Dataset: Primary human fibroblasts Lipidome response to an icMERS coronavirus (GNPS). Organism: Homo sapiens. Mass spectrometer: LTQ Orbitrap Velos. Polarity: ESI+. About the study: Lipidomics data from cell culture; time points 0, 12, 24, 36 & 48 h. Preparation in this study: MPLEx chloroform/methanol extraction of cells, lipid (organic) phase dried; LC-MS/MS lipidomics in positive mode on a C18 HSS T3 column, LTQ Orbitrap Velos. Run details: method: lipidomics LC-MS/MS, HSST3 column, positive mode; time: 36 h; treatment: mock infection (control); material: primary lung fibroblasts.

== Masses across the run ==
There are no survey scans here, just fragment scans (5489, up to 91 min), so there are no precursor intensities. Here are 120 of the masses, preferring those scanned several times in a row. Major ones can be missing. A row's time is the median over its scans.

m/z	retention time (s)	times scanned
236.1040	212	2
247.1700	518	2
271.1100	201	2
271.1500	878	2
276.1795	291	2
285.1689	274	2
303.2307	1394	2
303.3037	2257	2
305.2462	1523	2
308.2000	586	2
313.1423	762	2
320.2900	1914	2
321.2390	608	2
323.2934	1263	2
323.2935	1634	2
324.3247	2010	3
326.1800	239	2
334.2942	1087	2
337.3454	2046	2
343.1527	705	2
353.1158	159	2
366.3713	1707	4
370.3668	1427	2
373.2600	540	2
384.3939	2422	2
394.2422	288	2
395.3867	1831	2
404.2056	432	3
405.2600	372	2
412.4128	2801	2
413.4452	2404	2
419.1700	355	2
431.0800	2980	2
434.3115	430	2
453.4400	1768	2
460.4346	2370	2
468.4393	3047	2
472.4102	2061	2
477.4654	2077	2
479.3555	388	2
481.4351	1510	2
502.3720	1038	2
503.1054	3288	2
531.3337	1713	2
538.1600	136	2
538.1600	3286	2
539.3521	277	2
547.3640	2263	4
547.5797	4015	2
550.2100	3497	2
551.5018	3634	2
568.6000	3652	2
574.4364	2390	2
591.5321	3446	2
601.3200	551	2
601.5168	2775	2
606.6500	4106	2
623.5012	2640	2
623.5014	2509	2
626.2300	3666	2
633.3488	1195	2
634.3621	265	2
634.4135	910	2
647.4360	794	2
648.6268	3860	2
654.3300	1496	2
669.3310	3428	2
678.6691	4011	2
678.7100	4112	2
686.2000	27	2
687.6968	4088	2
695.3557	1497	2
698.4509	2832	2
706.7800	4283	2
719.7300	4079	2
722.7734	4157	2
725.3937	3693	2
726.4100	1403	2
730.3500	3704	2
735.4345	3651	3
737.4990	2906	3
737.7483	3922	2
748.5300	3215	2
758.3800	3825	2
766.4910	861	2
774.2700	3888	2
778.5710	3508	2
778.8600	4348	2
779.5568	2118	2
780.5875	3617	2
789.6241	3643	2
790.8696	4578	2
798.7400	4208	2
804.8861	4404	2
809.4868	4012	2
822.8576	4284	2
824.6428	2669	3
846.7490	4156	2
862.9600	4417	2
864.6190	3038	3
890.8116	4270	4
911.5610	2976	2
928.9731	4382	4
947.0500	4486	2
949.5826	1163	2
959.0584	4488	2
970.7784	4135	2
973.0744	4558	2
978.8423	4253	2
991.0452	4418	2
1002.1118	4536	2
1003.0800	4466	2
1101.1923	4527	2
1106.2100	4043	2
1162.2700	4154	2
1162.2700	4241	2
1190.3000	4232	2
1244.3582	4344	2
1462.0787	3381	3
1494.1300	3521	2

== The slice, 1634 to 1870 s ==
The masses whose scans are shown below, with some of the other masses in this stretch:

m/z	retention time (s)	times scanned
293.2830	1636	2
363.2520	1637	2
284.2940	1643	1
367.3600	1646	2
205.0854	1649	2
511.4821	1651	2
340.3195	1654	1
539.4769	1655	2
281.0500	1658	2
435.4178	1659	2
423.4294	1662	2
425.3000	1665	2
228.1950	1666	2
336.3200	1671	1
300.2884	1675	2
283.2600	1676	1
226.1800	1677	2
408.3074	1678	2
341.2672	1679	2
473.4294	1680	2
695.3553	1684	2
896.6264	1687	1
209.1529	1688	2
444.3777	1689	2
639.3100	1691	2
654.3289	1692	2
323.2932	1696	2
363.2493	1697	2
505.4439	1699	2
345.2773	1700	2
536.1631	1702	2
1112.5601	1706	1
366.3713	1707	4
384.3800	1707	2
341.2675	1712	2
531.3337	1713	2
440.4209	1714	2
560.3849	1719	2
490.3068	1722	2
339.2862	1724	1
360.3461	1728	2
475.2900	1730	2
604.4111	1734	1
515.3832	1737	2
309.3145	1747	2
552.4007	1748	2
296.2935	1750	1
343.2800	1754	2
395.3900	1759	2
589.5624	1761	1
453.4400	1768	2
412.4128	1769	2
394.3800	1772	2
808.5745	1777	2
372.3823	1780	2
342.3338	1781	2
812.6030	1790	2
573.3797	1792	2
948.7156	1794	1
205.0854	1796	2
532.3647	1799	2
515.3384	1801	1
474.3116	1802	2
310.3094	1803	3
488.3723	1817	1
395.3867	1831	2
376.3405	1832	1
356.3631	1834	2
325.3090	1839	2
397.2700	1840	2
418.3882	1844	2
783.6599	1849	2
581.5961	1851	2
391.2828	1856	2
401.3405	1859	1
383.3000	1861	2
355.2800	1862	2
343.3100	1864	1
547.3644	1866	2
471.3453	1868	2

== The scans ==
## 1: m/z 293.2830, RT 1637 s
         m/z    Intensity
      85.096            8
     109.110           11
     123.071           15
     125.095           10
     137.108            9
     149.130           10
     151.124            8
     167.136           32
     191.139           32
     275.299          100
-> Composition C20H37O+; not identified further. A better scan would help confirm this. Some main peaks are unassigned, so the spectrum may be mixed.

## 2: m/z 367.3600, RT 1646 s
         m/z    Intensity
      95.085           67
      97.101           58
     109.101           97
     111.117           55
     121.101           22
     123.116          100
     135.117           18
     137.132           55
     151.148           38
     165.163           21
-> Small ions: 165.163 C12H21+, 151.148 C11H19+, 137.132 C10H17+, 135.117 C10H15+, 123.116 C9H15+, 121.101 C9H13+, 111.117 C8H15+, 109.101 C8H13+, 97.101 C7H13+, 95.085 C7H11+. Formula: undetermined. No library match.

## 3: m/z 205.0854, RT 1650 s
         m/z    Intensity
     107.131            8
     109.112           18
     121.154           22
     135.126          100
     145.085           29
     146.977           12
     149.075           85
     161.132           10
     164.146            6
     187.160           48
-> Composition C12H13O3+; not identified further. A better scan would help confirm this. Some main peaks are unassigned, so the spectrum may be mixed.

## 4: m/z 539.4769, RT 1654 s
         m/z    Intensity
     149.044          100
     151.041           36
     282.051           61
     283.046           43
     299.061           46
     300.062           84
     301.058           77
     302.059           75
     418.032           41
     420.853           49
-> Formula: undetermined. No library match.

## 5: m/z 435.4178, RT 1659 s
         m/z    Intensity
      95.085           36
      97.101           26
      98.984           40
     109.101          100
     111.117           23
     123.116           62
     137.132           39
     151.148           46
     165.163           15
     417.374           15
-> Small ions: 165.163 C12H21+, 151.148 C11H19+, 137.132 C10H17+, 123.116 C9H15+, 111.117 C8H15+, 109.101 C8H13+, 97.101 C7H13+, 95.085 C7H11+. Formula candidates: C29H55O2+, score 0.49. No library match.

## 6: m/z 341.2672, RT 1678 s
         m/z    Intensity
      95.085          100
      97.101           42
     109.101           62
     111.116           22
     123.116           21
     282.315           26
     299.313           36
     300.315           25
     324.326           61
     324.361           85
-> [M+H]+ of C20H36O4; best candidate, uncertain: Bis(2-ethylhexyl), CCCCC(CC)COC(=O)C=CC(=O)OCC(CC)CCCC. Another ion of the same compound would help confirm this.
Peak formulas, by exact mass:
123.116 C9H15+
111.116 C8H15+
109.101 C8H13+
97.101 C7H13+
95.085 C7H11+

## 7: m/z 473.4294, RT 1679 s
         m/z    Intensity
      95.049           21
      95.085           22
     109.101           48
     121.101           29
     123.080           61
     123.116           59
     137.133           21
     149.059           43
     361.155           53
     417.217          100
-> Small ions: 137.133 C10H17+, 123.116 C9H15+, 121.101 C9H13+, 109.101 C8H13+, 95.085 C7H11+. Formula: undetermined. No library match.

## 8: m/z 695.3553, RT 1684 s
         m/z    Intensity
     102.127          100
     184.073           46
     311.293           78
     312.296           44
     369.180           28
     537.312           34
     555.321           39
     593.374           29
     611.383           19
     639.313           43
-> Small ions: 102.127 C6H16N+. Formula: undetermined. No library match.

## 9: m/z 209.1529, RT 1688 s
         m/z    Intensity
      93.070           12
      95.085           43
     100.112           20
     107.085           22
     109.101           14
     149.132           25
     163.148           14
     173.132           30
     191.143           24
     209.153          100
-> C13H21O2+; most likely C13H20O2 as [M+H]+. No structure assigned.
Peak formulas, by exact mass:
209.153 C13H21O2+ (precursor)
191.143 C13H19O+ (loss of H2O)
173.132 C13H17+ (loss of 2 H2O)
163.148 C12H19+ (loss of CH2O2)
149.132 C11H17+ (loss of C2H4O2)
109.101 C8H13+
107.085 C8H11+
95.085 C7H11+
93.070 C7H9+

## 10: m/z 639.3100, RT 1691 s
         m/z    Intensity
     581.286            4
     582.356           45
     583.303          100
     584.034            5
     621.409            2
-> Tentative composition C44H39N4O+. A better scan would help confirm this.

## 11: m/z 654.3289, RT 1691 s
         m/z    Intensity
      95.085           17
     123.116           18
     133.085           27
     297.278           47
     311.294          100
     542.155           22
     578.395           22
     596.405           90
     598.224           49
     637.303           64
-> Mass differences fit NH3 to 637.303. Small ions: 123.116 C9H15+, 95.085 C7H11+. Formula: undetermined. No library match.

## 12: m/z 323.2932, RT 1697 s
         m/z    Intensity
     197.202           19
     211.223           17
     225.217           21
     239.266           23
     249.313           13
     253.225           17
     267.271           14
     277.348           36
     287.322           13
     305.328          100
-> Composition C21H39O2+; not identified further. A better scan would help confirm this. Some main peaks are unassigned, so the spectrum may be mixed.

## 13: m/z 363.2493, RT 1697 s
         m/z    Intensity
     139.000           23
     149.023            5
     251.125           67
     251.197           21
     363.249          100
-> Likely Bis(2-ethylhexyl), CCCCC(CC)COC(=O)C=CC(=O)OCC(CC)CCCC or a close isomer (C20H36O4, [M+Na]+). Likely class: Fatty Acyls.
Chance of each structure for C20H36O4 [M+Na]+:
Bis(2-ethylhexyl), CCCCC(CC)COC(=O)C=CC(=O)OCC(CC)CCCC (0.48)
2-Butenedioic acid (2Z)-, dioctyl ester, CCCCCCCCOC(=O)C=CC(=O)OCCCCCCCC (0.07)
bis(6-methylheptyl) (Z)-but-2-enedioate, CC(C)CCCCCOC(=O)C=CC(=O)OCCCCCC(C)C (0.03)
not listed (0.42)
Peak formulas, by exact mass:
363.249 C20H36NaO4+ (precursor)
251.197 C14H28NaO2+
251.125 C12H20NaO4+
139.000 C4H4NaO4+

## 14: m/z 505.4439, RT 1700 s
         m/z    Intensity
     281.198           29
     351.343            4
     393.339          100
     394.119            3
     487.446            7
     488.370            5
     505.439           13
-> Formula candidates: C30H57N4O2+, score 0.14. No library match.

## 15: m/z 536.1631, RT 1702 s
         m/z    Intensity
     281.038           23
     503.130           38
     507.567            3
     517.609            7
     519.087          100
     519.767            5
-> Likely siloxane background ion. A better scan would help confirm this.

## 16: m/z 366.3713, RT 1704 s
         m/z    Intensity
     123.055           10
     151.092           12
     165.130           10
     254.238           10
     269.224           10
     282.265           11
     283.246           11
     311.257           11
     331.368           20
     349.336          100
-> Tentative composition C24H48NO+.

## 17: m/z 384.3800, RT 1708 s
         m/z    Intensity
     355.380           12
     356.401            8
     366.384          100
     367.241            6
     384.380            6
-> Tentative composition C24H50NO2+. A better scan would help confirm this. Some main peaks are unassigned, so the spectrum may be mixed.

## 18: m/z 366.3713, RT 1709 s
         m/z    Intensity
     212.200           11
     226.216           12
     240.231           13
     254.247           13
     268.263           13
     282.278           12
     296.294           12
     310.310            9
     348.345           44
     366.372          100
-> Composition C24H48NO+; not identified further. Likely class: Fatty Acyls.
Peak formulas, by exact mass:
366.372 C24H48NO+ (precursor)
310.310 C20H40NO+ (loss of C4H8)
296.294 C19H38NO+ (loss of C5H10)
282.278 C18H36NO+ (loss of C6H12)
268.263 C17H34NO+ (loss of C7H14)
254.247 C16H32NO+
240.231 C15H30NO+
226.216 C14H28NO+
212.200 C13H26NO+

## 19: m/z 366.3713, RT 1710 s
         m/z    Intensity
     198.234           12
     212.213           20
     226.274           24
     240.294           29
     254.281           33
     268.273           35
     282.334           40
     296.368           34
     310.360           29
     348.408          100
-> Tentative composition C24H48NO+. Some main peaks are unassigned, so the spectrum may be mixed.

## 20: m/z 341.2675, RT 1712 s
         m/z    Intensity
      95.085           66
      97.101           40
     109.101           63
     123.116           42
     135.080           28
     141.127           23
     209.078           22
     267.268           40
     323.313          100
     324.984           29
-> Tentative composition C20H37O4+. Another ion of the same compound would help confirm this.
Peak formulas, by exact mass:
267.268 C18H35O+ (loss of C2H2O3)
141.127 C9H17O+
135.080 C9H11O+
123.116 C9H15+
109.101 C8H13+
97.101 C7H13+
95.085 C7H11+

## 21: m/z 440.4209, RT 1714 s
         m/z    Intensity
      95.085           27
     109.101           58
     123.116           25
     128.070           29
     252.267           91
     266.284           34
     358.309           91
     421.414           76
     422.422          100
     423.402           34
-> Small ions: 123.116 C9H15+, 109.101 C8H13+, 95.085 C7H11+. Formula: undetermined. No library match.

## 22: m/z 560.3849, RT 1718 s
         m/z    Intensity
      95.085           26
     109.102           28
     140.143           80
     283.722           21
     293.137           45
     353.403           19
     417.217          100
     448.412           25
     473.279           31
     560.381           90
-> Small ions: 140.143 C9H18N+, 109.102 C8H13+, 95.085 C7H11+. Formula: undetermined. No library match.

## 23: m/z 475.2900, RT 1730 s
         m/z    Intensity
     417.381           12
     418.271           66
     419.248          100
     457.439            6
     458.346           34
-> Tentative composition C26H35N8O+. Some main peaks are unassigned, so the spectrum may be mixed.

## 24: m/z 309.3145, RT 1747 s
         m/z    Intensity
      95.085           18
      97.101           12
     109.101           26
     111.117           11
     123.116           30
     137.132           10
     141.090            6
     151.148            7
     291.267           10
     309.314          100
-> Composition C21H41O+; not identified further.
Peak formulas, by exact mass:
309.314 C21H41O+ (precursor)
151.148 C11H19+
137.132 C10H17+
123.116 C9H15+
111.117 C8H15+
109.101 C8H13+
97.101 C7H13+
95.085 C7H11+

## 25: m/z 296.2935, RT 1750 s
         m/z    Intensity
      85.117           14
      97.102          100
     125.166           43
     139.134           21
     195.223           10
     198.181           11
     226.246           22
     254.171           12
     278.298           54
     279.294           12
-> Tentative composition C19H38NO+. Some main peaks are unassigned, so the spectrum may be mixed.

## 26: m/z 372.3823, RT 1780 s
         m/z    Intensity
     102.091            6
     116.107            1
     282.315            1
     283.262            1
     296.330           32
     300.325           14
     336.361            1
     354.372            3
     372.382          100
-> C23H50NO2+; most likely C23H49NO2 as [M+H]+. No structure assigned.
Peak formulas, by exact mass:
372.382 C23H50NO2+ (precursor)
354.372 C23H48NO+ (loss of H2O)
300.325 C19H42NO+ (loss of C4H8O)
296.330 C20H42N+ (loss of C3H8O2)
282.315 C19H40N+ (loss of C4H10O2)
102.091 C5H12NO+

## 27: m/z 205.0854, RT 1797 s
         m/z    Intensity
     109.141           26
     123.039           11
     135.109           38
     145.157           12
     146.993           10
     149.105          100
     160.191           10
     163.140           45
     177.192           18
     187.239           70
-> Composition C12H13O3+; not identified further. A better scan would help confirm this. Some main peaks are unassigned, so the spectrum may be mixed.

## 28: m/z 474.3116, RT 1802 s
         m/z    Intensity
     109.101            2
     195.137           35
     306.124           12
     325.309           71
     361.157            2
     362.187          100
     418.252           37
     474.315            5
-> Mass differences fit C4H8 to 418.252. Formula candidates: C28H45NO3P+, score 0.11. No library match.

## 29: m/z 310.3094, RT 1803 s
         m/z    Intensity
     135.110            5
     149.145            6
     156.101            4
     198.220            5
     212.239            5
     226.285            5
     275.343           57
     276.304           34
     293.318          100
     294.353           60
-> Tentative composition C20H40NO+. Some main peaks are unassigned, so the spectrum may be mixed.

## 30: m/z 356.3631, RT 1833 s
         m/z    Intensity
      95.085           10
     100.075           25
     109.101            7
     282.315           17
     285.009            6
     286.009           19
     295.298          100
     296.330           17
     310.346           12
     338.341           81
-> Small ions: 109.101 C8H13+, 95.085 C7H11+. Formula: undetermined. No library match.

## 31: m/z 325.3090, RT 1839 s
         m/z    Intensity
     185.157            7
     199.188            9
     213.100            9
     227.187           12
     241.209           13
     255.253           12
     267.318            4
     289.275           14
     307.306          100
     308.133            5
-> Composition C21H41O2+; not identified further. A better scan would help confirm this. Some main peaks are unassigned, so the spectrum may be mixed.

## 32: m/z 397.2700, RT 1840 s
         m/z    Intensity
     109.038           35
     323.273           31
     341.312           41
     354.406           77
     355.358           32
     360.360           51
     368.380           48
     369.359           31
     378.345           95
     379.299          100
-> Formula: undetermined. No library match.

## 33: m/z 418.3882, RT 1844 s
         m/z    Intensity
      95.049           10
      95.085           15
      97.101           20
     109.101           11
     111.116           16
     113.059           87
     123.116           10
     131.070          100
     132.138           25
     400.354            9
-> Formula candidates: C24H52NO4+, score 0.58. Assuming C24H52NO4+: assigned ions: 131.070 C6H11O3+, 123.116 C9H15+, 113.059 C6H9O2+, 111.116 C8H15+, 109.101 C8H13+, 97.101 C7H13+, 95.085 C7H11+, 95.049 C6H7O+. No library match.

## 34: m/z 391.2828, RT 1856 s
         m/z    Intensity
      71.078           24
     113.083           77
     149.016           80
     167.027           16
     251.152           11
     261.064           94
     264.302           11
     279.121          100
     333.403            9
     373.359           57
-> Tentative composition C24H39O4+. Some main peaks are unassigned, so the spectrum may be mixed.

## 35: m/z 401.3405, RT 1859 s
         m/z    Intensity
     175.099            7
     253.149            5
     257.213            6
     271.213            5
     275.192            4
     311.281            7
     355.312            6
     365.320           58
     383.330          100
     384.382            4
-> C27H45O2+; most likely C27H44O2 as [M+H]+. No structure assigned. Likely class: Steroids and steroid derivatives.
Chance of each structure:
alfacalcidol, C=C1C(=CC=C2CCCC3(C)C2CCC3C(C)CCCC(C)C)CC(O)CC1O as [M+H]+ (0.33)
Cholesta-5,7-diene-1,3-diol, CC(C)CCCC(C)C1CCC2C3=CC=C4CC(O)CC(O)C4(C)C3CCC21C as [M+H]+ (0.11)
cholesta-5,7-dien-3beta,25-diol, CC(CCCC(C)(C)O)C1CCC2C3=CC=C4CC(O)CCC4(C)C3CCC21C as [M+H]+ (0.08)
cholestan-6-oxo-3,5-diol (LMST01010126), CC(C)CCCC(C)C1CCC2C3CC(=O)C4(O)CC(O)CCC4(C)C3CCC12C as [M+H-H2O]+ (0.08)
not listed (0.40)
Peak formulas, by exact mass:
383.330 C27H43O+ (loss of H2O)
365.320 C27H41+ (loss of 2 H2O)

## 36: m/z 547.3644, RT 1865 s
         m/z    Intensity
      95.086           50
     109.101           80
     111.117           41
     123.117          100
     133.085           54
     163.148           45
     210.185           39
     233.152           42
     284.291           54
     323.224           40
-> Small ions: 163.148 C12H19+, 123.117 C9H15+, 111.117 C8H15+, 109.101 C8H13+, 95.086 C7H11+. Formula: undetermined. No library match.

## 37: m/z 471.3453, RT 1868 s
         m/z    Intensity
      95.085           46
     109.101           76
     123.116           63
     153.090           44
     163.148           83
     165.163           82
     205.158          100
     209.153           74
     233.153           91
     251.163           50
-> C30H47O4+; most likely C30H46O4 as [M+H]+. No structure assigned.
Peak formulas, by exact mass:
251.163 C15H23O3+
233.153 C15H21O2+
209.153 C13H21O2+
205.158 C14H21O+
165.163 C12H21+
163.148 C12H19+
153.090 C9H13O2+
123.116 C9H15+
109.101 C8H13+
95.085 C7H11+

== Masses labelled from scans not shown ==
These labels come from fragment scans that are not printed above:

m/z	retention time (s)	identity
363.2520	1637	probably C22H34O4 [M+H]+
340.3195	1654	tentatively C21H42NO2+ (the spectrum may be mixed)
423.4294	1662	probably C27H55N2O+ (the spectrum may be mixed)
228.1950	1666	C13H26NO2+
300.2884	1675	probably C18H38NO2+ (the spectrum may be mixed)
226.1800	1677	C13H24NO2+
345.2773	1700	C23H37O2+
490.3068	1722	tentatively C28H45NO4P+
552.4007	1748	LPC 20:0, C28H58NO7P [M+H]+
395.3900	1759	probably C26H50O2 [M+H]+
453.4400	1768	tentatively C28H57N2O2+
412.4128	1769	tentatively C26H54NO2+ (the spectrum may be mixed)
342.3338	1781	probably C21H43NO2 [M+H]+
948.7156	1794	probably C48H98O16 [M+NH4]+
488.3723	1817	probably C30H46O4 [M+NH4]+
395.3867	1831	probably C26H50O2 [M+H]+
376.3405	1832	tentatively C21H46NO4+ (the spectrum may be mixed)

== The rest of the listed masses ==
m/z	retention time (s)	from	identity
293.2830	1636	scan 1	probably C20H37O+ (the spectrum may be mixed)
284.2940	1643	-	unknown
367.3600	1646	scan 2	unknown
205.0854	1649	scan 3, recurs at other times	probably C12H13O3+ (the spectrum may be mixed) (perhaps background, or a peak's tail)
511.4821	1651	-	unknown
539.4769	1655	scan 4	unknown
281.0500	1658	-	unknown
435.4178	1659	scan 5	unknown
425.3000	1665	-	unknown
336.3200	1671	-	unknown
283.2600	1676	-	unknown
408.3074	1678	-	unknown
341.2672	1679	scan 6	tentatively Bis(2-ethylhexyl), C20H36O4 [M+H]+, usually a lab contaminant
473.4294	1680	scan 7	unknown
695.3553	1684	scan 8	unknown
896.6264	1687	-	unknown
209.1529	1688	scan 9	probably C13H20O2 [M+H]+
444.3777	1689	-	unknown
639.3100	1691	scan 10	tentatively C44H39N4O+
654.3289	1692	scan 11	unknown
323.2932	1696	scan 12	probably C21H39O2+ (the spectrum may be mixed)
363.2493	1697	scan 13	likely Bis(2-ethylhexyl) or an isomer, C20H36O4 [M+Na]+, usually a lab contaminant
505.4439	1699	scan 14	unknown
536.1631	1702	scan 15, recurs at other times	probably a siloxane background ion (perhaps background, or a peak's tail)
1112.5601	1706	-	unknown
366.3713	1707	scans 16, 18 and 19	tentatively C24H48NO+
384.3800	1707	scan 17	tentatively C24H50NO2+ (the spectrum may be mixed)
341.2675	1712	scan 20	tentatively C20H37O4+
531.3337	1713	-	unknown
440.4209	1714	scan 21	unknown
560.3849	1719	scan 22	unknown
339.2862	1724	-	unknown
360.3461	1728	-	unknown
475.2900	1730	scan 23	tentatively C26H35N8O+ (the spectrum may be mixed)
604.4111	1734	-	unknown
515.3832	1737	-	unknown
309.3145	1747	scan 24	C21H41O+
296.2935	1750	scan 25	tentatively C19H38NO+ (the spectrum may be mixed)
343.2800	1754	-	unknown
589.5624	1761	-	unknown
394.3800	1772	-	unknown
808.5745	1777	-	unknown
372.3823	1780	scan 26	probably C23H49NO2 [M+H]+
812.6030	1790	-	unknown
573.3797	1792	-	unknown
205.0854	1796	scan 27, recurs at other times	probably C12H13O3+ (the spectrum may be mixed) (perhaps background, or a peak's tail)
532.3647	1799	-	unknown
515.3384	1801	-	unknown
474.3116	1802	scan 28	unknown
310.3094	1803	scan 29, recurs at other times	tentatively C20H40NO+ (the spectrum may be mixed) (perhaps background, or a peak's tail)
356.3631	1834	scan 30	unknown
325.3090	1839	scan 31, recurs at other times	probably C21H41O2+ (the spectrum may be mixed) (perhaps background, or a peak's tail)
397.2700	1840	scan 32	unknown
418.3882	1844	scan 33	unknown
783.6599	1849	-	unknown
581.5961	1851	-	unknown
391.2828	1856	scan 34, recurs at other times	tentatively C24H39O4+ (the spectrum may be mixed) (perhaps background, or a peak's tail)
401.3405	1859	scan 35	probably C27H44O2 [M+H]+
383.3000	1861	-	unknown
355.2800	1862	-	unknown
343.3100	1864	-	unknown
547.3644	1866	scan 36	unknown
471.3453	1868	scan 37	probably C30H46O4 [M+H]+